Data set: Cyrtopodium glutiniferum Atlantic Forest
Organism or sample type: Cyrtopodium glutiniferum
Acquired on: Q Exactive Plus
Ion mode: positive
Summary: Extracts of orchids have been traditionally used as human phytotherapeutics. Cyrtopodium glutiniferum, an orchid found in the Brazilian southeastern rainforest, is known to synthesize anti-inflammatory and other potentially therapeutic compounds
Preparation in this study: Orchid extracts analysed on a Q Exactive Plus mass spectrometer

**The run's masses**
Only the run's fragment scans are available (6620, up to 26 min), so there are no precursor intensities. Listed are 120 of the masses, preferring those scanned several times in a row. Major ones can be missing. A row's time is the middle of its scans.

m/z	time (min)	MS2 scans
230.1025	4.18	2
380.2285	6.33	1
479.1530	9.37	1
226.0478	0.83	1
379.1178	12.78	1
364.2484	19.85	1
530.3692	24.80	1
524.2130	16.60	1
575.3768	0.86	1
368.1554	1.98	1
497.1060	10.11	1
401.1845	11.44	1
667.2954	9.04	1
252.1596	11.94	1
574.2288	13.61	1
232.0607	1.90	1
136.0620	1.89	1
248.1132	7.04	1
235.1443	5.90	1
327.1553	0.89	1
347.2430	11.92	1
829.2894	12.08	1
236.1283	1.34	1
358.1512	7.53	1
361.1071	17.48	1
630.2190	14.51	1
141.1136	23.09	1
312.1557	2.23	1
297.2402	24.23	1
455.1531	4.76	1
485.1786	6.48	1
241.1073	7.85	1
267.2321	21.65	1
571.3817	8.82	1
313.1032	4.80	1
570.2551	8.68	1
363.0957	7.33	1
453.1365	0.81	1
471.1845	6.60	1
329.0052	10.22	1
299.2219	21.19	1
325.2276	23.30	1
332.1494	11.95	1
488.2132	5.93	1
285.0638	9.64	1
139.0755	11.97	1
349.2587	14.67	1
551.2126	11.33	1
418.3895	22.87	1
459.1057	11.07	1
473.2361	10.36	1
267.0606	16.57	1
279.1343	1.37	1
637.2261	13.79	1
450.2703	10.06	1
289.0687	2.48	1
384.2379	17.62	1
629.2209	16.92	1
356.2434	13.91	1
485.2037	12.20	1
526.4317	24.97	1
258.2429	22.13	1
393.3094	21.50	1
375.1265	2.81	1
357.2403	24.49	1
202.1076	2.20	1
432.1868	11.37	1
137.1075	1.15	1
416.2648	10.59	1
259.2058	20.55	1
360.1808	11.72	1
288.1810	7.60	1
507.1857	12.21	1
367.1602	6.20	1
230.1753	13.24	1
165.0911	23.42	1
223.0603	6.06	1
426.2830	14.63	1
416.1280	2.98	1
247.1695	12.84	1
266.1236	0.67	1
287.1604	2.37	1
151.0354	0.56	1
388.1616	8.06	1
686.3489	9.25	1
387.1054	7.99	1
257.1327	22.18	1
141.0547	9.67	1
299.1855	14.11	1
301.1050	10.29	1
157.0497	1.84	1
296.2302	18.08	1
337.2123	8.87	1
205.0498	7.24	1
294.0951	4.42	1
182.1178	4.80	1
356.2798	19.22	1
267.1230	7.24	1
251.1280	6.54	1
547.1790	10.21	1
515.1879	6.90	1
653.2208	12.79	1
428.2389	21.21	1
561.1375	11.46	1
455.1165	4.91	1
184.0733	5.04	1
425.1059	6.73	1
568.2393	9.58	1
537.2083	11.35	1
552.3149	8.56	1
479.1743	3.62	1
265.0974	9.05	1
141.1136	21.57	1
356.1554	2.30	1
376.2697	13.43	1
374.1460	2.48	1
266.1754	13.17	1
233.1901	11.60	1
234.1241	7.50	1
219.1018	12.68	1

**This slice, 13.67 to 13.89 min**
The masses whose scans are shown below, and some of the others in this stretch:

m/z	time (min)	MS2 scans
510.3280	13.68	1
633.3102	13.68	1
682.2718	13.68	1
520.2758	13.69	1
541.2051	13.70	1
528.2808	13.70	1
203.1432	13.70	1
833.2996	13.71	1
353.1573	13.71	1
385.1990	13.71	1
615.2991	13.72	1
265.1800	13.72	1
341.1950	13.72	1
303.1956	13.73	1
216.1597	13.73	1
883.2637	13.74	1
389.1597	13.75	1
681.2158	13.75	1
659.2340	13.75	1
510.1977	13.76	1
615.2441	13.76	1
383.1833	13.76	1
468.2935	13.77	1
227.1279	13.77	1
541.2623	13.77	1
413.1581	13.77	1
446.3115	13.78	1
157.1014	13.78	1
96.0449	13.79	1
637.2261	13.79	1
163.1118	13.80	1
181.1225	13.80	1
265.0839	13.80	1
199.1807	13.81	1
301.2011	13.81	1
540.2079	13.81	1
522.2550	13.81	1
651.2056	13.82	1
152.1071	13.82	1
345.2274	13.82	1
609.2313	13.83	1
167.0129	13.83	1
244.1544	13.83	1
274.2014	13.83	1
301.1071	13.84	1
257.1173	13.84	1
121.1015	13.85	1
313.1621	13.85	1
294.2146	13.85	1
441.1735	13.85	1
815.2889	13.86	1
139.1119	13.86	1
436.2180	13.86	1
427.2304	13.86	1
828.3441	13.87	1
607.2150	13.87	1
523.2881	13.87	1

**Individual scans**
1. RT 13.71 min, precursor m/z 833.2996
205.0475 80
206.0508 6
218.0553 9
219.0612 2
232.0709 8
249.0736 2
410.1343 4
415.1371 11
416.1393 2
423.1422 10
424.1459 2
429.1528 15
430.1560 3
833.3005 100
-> [M+Na]+ of C42H50O16; a weak lead is COc1cc(C(O)C(CO)Oc2c(OC)cc(C(O)C(CO)Oc3c(OC)cc(C4Oc5c(OC)cc(C=CCO)cc5C4CO)cc3OC)cc2OC)ccc1O or something close to it.
Possible structures for C42H50O16 [M+Na]+ (probability):
- COc1cc(C(O)C(CO)Oc2c(OC)cc(C(O)C(CO)Oc3c(OC)cc(C4Oc5c(OC)cc(C=CCO)cc5C4CO)cc3OC)cc2OC)ccc1O: 0.32
- COc1cc(C(O)C(CO)Oc2c(OC)cc(C3OCC4C(c5cc(OC)c(OC(CO)C(O)c6ccc(O)c(OC)c6)c(OC)c5)OCC34)cc2OC)ccc1O: 0.05
- Phyllostadimer A, COc1cc(C(O)C2COC(c3cc(OC)c(O)c(OC)c3)C(C3COC(C(O)c4ccc(O)c(OC)c4)COC3c3cc(OC)c(O)c(OC)c3)CO2)ccc1O: 0.04
- COc1cc(C(O)C(CO)Oc2c(OC)cc(C3OCC4C(c5cc(OC)c(OC(CO)C(O)c6cccc(O)c6OC)c(OC)c5)OCC34)cc2OC)ccc1O: 0.04
- other: 0.55
Peak assignments:
- 205.0475 = C9H10NaO4+
- 218.0553 = C10H11NaO4+•
- 415.1371 = C20H24NaO8+
- 423.1422 = C22H24NaO7+
- 429.1528 = C21H26NaO8+
- 833.3005 = precursor

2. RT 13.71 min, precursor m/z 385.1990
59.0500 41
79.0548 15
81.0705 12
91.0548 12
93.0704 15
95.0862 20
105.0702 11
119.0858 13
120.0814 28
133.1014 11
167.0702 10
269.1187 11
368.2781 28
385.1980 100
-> By mass alone: 133.1014 C10H13+, 120.0814 C8H10N+, 119.0858 C9H11+, 105.0702 C8H9+, 95.0862 C7H11+, 93.0704 C7H9+, 91.0548 C7H7+, 81.0705 C6H9+, 79.0548 C6H7+.

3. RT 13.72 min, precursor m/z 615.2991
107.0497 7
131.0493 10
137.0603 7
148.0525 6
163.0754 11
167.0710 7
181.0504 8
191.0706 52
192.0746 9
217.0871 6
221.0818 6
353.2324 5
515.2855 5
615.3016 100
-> Best ion formula, uncertain: C28H48NaO13+. Another ion of the same compound would help confirm this.
Peak assignments:
- 107.0497 = C7H7O+
- 131.0493 = C9H7O+
- 137.0603 = C8H9O2+
- 148.0525 = C9H8O2+•
- 163.0754 = C10H11O2+
- 167.0710 = C9H11O3+
- 181.0504 = C9H9O4+
- 191.0706 = C11H11O3+
- 217.0871 = C13H13O3+
- 221.0818 = C12H13O4+
- 353.2324 = C18H34NaO5+
- 515.2855 = C24H44NaO10+
- 615.3016 = precursor

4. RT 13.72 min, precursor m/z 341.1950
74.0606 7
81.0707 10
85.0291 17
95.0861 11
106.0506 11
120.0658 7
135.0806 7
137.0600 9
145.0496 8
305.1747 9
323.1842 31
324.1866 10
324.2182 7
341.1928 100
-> Losses from the precursor: 2 H2O to 305.1747. By mass alone: 135.0806 C9H11O+, 120.0658 C4H10NO3+, 106.0506 C3H8NO3+, 95.0861 C7H11+, 85.0291 C4H5O2+, 81.0707 C6H9+, 74.0606 C3H8NO+.

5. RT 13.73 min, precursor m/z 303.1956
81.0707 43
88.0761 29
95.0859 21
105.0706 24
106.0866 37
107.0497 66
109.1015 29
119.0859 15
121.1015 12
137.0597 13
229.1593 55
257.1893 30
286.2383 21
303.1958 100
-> By mass alone: 121.1015 C9H13+, 119.0859 C9H11+, 109.1015 C8H13+, 107.0497 C7H7O+, 105.0706 C8H9+, 95.0859 C7H11+, 88.0761 C4H10NO+, 81.0707 C6H9+.

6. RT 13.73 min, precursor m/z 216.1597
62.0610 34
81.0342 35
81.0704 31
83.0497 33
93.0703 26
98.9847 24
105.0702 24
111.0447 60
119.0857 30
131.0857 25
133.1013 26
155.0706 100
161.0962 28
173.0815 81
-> Best ion formula, uncertain: C11H22NO3+.
Peak assignments:
- 62.0610 = C2H8NO+
- 81.0342 = C5H5O+
- 81.0704 = C6H9+
- 83.0497 = C5H7O+
- 93.0703 = C7H9+
- 105.0702 = C8H9+
- 111.0447 = C6H7O2+
- 119.0857 = C9H11+
- 131.0857 = C10H11+
- 133.1013 = C10H13+

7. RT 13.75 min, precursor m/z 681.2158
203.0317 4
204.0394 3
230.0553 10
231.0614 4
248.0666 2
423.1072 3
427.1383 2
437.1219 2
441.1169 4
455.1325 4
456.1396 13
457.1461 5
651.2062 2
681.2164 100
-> Likely formula C33H38O14 ([M+Na]+, ion C33H38NaO14+). Class: Furanoid lignans.
Peak assignments:
- 203.0317 = C9H8NaO4+
- 204.0394 = C9H9NaO4+•
- 230.0553 = C11H11NaO4+•
- 248.0666 = C11H13NaO5+•
- 423.1072 = C21H20NaO8+
- 427.1383 = C21H24NaO8+
- 437.1219 = C22H22NaO8+
- 441.1169 = C21H22NaO9+
- 455.1325 = C22H24NaO9+
- 651.2062 = C32H36NaO13+ (loss of CH2O)
- 681.2164 = precursor

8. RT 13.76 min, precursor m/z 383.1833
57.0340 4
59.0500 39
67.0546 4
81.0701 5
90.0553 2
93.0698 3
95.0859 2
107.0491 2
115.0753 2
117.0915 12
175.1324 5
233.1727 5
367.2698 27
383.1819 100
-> By mass alone: 117.0915 C6H13O2+, 95.0859 C7H11+, 93.0698 C7H9+, 81.0701 C6H9+, 67.0546 C5H7+, 57.0340 C3H5O+.

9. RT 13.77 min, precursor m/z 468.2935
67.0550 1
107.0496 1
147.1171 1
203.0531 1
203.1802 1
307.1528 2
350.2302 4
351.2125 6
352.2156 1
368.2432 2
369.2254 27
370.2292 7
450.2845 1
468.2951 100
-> Likely formula C23H43NO7 ([M+Na]+, ion C23H43NNaO7+). Another ion of the same compound would help confirm this.
Peak assignments:
- 203.1802 = C15H23+
- 307.1528 = C15H24NaO5+
- 368.2432 = C18H35NNaO5+
- 369.2254 = C18H34NaO6+ (loss of C5H9NO)
- 468.2951 = precursor

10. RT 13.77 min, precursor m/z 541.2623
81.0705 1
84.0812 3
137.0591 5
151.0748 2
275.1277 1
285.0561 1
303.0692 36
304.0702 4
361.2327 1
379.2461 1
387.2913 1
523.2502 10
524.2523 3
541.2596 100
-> By mass alone: 84.0812 C5H10N+.

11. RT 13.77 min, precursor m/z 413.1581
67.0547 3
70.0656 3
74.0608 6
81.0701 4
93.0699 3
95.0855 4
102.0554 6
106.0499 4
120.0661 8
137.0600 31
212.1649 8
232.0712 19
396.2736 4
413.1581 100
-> By mass alone: 120.0661 C4H10NO3+, 106.0499 C3H8NO3+, 102.0554 C4H8NO2+, 95.0855 C7H11+, 93.0699 C7H9+, 81.0701 C6H9+, 74.0608 C3H8NO+, 70.0656 C4H8N+, 67.0547 C5H7+.

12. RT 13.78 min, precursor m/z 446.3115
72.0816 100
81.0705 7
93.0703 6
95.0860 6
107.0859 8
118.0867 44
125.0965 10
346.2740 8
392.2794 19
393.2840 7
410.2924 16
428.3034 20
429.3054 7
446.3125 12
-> Appears at about the same time as scan 9, and together they fit one molecule, C23H43NO7, as [M+Na]+ there and [M+H]+ here. That would make the ion C23H44NO7+.
Peak assignments:
- 72.0816 = C4H10N+
- 81.0705 = C6H9+
- 93.0703 = C7H9+
- 95.0860 = C7H11+
- 107.0859 = C8H11+
- 118.0867 = C5H12NO2+
- 125.0965 = C8H13O+
- 410.2924 = C23H40NO5+ (loss of 2 H2O)
- 428.3034 = C23H42NO6+ (loss of H2O)
- 446.3125 = precursor

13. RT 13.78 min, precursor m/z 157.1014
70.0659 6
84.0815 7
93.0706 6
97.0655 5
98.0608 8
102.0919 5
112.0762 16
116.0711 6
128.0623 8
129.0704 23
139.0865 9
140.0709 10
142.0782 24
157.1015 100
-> Losses from the precursor: C2H4 to 129.0704. By mass alone: 129.0704 C10H9+, 93.0706 C7H9+.

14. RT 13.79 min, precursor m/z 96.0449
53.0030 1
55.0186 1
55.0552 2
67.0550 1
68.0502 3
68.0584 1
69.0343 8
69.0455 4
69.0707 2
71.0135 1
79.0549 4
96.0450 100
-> Best ion formula, uncertain: C5H6NO+.

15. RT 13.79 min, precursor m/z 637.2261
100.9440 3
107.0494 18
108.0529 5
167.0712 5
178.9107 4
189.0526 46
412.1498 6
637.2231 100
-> By mass alone: 167.0712 C9H11O3+, 107.0494 C7H7O+.

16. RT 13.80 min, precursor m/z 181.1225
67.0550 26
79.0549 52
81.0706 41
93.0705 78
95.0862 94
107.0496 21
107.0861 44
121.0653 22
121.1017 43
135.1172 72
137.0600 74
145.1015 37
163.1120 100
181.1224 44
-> The ion is C11H17O2+.
Peak assignments:
- 67.0550 = C5H7+
- 79.0549 = C6H7+
- 81.0706 = C6H9+
- 93.0705 = C7H9+ (loss of C4H8O2)
- 95.0862 = C7H11+ (loss of C4H6O2)
- 107.0496 = C7H7O+ (loss of C4H10O)
- 107.0861 = C8H11+ (loss of C3H6O2)
- 121.0653 = C8H9O+ (loss of C3H8O)
- 121.1017 = C9H13+ (loss of C2H4O2)
- 135.1172 = C10H15+ (loss of CH2O2)
- 137.0600 = C8H9O2+ (loss of C3H8)
- 145.1015 = C11H13+ (loss of 2 H2O)
- 163.1120 = C11H15O+ (loss of H2O)
- 181.1224 = precursor

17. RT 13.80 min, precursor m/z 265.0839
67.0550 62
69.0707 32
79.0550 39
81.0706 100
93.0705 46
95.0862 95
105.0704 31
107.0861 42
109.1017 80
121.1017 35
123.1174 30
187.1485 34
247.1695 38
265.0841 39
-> Likely formula C12H18O4 ([M+K]+, ion C12H18KO4+). Another ion of the same compound would help confirm this.
Peak assignments:
- 67.0550 = C5H7+
- 69.0707 = C5H9+
- 79.0550 = C6H7+
- 81.0706 = C6H9+
- 93.0705 = C7H9+
- 95.0862 = C7H11+
- 105.0704 = C8H9+
- 107.0861 = C8H11+
- 109.1017 = C8H13+
- 121.1017 = C9H13+
- 123.1174 = C9H15+
- 265.0841 = precursor

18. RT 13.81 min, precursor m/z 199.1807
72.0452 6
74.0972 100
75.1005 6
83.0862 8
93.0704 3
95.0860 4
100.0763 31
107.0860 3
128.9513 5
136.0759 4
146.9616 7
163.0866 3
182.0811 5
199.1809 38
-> Likely formula C11H22N2O ([M+H]+, ion C11H23N2O+). Class: Organic carbonic acids and derivatives.
Possible structures for C11H22N2O [M+H]+ (probability):
- 3-cyclohexyl-1,1-diethylurea, CCN(CC)C(=O)NC1CCCCC1: 0.16
- 3-(cyclopentylmethyl)-1,1-diethylurea, CCN(CC)C(=O)NCC1CCCC1: 0.05
- other: 0.79
Peak assignments:
- 72.0452 = C3H6NO+
- 74.0972 = C4H12N+
- 83.0862 = C6H11+
- 100.0763 = C5H10NO+ (loss of C6H13N)
- 199.1809 = precursor

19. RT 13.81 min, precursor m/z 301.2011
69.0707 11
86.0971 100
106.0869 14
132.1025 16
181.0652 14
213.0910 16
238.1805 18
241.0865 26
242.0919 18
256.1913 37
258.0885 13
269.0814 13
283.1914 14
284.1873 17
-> Losses from the precursor: H2O to 283.1914. By mass alone: 106.0869 C4H12NO2+, 86.0971 C5H12N+.

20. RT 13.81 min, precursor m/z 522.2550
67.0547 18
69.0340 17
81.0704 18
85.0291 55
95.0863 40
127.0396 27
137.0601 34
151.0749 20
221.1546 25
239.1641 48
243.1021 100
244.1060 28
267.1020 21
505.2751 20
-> Likely formula C23H36O12 ([M+NH4]+, ion C23H40NO12+).
Peak assignments:
- 67.0547 = C5H7+
- 69.0340 = C4H5O+
- 81.0704 = C6H9+
- 85.0291 = C4H5O2+
- 95.0863 = C7H11+
- 127.0396 = C6H7O3+
- 137.0601 = C8H9O2+
- 221.1546 = C14H21O2+
- 243.1021 = C15H15O3+
- 267.1020 = C17H15O3+

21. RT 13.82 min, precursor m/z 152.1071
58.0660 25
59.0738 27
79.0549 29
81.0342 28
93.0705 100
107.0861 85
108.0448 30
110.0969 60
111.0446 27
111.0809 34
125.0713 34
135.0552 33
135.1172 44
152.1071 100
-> Best ion formula, uncertain: C9H14NO+. A better scan would help confirm this.
Peak assignments:
- 58.0660 = C3H8N+ (loss of C6H6O)
- 79.0549 = C6H7+ (loss of C3H7NO)
- 81.0342 = C5H5O+ (loss of C4H9N)
- 93.0705 = C7H9+ (loss of C2H5NO)
- 107.0861 = C8H11+ (loss of CH3NO)
- 108.0448 = C6H6NO+ (loss of C3H8)
- 110.0969 = C7H12N+ (loss of C2H2O)
- 111.0809 = C7H11O+ (loss of C2H3N)
- 152.1071 = precursor

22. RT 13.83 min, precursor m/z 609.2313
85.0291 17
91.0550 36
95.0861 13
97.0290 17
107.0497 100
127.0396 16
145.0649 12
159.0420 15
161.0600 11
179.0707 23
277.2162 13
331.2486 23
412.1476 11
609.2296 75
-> Best ion formula, uncertain: C31H38NaO11+.
Peak assignments:
- 85.0291 = C4H5O2+
- 91.0550 = C7H7+
- 95.0861 = C7H11+
- 97.0290 = C5H5O2+
- 107.0497 = C7H7O+
- 127.0396 = C6H7O3+
- 145.0649 = C10H9O+
- 159.0420 = C8H8NaO2+
- 161.0600 = C10H9O2+
- 179.0707 = C10H11O3+
- 609.2296 = precursor

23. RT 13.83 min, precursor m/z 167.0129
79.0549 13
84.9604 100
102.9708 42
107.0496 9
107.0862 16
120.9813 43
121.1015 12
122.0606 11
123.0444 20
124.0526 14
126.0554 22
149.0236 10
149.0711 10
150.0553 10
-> No annotation.

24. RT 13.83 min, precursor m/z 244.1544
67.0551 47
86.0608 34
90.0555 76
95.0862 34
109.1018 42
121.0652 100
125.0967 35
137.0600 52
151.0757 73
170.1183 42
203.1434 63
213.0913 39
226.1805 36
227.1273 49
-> The ion is C12H22NO4+.
Peak assignments:
- 67.0551 = C5H7+
- 95.0862 = C7H11+
- 109.1018 = C8H13+
- 121.0652 = C8H9O+
- 125.0967 = C8H13O+
- 151.0757 = C9H11O2+
- 170.1183 = C9H16NO2+ (loss of C3H6O2)

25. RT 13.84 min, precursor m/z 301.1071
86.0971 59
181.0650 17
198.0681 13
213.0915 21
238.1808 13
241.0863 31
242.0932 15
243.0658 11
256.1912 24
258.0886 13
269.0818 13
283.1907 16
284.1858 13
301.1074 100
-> Losses from the precursor: CH4O to 269.0818, C2H4O2 to 241.0863. By mass alone: 86.0971 C5H12N+.

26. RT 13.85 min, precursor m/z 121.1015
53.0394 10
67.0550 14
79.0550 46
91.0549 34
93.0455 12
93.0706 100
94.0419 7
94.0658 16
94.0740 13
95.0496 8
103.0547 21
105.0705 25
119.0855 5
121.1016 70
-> The ion is C9H13+.
Peak assignments:
- 53.0394 = C4H5+ (loss of C5H8)
- 67.0550 = C5H7+ (loss of C4H6)
- 79.0550 = C6H7+ (loss of C3H6)
- 91.0549 = C7H7+ (loss of C2H6)
- 93.0706 = C7H9+ (loss of C2H4)
- 105.0705 = C8H9+ (loss of CH4)
- 121.1016 = precursor

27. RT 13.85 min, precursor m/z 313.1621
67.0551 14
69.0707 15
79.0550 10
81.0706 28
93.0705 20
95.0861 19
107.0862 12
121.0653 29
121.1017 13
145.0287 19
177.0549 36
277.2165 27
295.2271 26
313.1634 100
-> Best ion formula, uncertain: C14H26NaO6+.
Peak assignments:
- 67.0551 = C5H7+
- 69.0707 = C5H9+
- 79.0550 = C6H7+
- 81.0706 = C6H9+
- 93.0705 = C7H9+
- 95.0861 = C7H11+
- 107.0862 = C8H11+
- 121.0653 = C8H9O+
- 121.1017 = C9H13+
- 313.1634 = precursor

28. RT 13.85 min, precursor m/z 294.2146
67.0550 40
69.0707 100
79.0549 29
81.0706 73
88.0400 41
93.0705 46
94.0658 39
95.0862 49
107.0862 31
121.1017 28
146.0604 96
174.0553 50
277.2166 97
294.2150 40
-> Best ion formula, uncertain: C18H29O3+. What was isolated is the M+1 isotope of that ion.

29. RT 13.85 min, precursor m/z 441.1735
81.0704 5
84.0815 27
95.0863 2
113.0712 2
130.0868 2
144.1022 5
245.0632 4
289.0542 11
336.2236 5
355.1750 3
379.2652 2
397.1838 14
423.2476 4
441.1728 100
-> Formula candidates: C17H25N6O8+, score 0.15. Losses from the precursor: CO2 to 397.1838, C3H2O3 to 355.1750. By mass alone: 144.1022 C7H14NO2+, 130.0868 C6H12NO2+, 113.0712 C5H9N2O+, 95.0863 C7H11+, 84.0815 C5H10N+, 81.0704 C6H9+.

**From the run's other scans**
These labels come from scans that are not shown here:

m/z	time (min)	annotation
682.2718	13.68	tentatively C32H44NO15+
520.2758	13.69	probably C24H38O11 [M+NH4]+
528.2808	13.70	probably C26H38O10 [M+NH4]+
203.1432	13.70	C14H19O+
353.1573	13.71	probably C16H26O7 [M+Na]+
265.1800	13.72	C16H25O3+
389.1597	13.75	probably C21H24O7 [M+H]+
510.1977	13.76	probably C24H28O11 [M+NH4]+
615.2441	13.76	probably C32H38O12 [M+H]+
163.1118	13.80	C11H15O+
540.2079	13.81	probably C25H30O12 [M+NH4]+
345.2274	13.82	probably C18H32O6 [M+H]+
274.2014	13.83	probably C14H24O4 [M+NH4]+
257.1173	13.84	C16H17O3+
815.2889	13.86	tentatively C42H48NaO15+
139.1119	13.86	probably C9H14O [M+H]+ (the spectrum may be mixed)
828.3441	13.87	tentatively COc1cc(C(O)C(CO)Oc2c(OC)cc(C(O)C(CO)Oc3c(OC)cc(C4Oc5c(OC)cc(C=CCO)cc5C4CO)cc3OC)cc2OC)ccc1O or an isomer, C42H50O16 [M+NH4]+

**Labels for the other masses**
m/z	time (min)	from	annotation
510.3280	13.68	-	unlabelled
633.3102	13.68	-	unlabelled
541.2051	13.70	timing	probably [M+K]+ of the molecule that gives 520.2758 (C24H38O11)
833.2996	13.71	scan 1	tentatively COc1cc(C(O)C(CO)Oc2c(OC)cc(C(O)C(CO)Oc3c(OC)cc(C4Oc5c(OC)cc(C=CCO)cc5C4CO)cc3OC)cc2OC)ccc1O or an isomer, C42H50O16 [M+Na]+
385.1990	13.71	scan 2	unlabelled
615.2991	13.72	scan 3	tentatively C28H48NaO13+
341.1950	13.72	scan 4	unlabelled
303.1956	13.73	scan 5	unlabelled
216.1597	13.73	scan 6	tentatively C11H22NO3+
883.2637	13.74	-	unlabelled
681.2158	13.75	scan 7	probably C33H38O14 [M+Na]+
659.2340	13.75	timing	probably [M+H]+ of the molecule that gives 681.2158 (C33H38O14)
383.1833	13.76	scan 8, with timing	probably [M+K]+ of the molecule that gives 345.2274 (C18H32O6)
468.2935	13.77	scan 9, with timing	probably [M+Na]+ of the molecule that gives 446.3115 (C23H43NO7)
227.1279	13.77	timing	probably [M+H]+ of the molecule that gives 265.0839 (C12H18O4)
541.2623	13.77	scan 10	unlabelled
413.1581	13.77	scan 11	unlabelled
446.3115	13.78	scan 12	probably C23H43NO7 [M+H]+
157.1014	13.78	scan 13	unlabelled
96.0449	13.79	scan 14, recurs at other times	tentatively C5H6NO+ (perhaps background, or a peak's tail)
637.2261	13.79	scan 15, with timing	probably [M+Na]+ of the molecule that gives 615.2441 (C32H38O12)
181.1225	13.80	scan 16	C11H17O2+
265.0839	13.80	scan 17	probably C12H18O4 [M+K]+
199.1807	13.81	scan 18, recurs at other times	probably C11H22N2O [M+H]+ (perhaps background, or a peak's tail)
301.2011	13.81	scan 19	unlabelled
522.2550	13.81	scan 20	probably C23H36O12 [M+NH4]+
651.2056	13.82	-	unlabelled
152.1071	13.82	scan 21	tentatively C9H14NO+
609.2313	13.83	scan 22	tentatively C31H38NaO11+
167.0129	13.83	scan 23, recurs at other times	unlabelled (perhaps background, or a peak's tail)
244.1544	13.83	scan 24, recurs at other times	C12H22NO4+ (perhaps background, or a peak's tail)
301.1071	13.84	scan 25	unlabelled
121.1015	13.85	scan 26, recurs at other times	C9H13+ (perhaps background, or a peak's tail)
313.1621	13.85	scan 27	tentatively C14H26NaO6+
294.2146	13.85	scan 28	perhaps an isotope peak of C18H29O3+
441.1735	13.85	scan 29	unlabelled
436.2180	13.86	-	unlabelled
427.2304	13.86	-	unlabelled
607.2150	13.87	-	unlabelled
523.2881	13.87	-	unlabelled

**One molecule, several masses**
- At 13.69 min, 2 masses probably come from one molecule, C24H38O11: 520.2758 [M+NH4]+ and 541.2051 [M+K]+.
- At 13.75 min, 2 masses probably come from one molecule, C33H38O14: 681.2158 [M+Na]+ and 659.2340 [M+H]+.
- At 13.76 min, 2 masses probably come from one molecule, C32H38O12: 615.2441 [M+H]+ and 637.2261 [M+Na]+.
- At 13.78 min, 2 masses probably come from one molecule, C23H43NO7: 446.3115 [M+H]+ and 468.2935 [M+Na]+.
- At 13.80 min, 2 masses probably come from one molecule, C12H18O4: 265.0839 [M+K]+ and 227.1279 [M+H]+.
- At 13.82 min, 2 masses probably come from one molecule, C18H32O6: 345.2274 [M+H]+ and 383.1833 [M+K]+.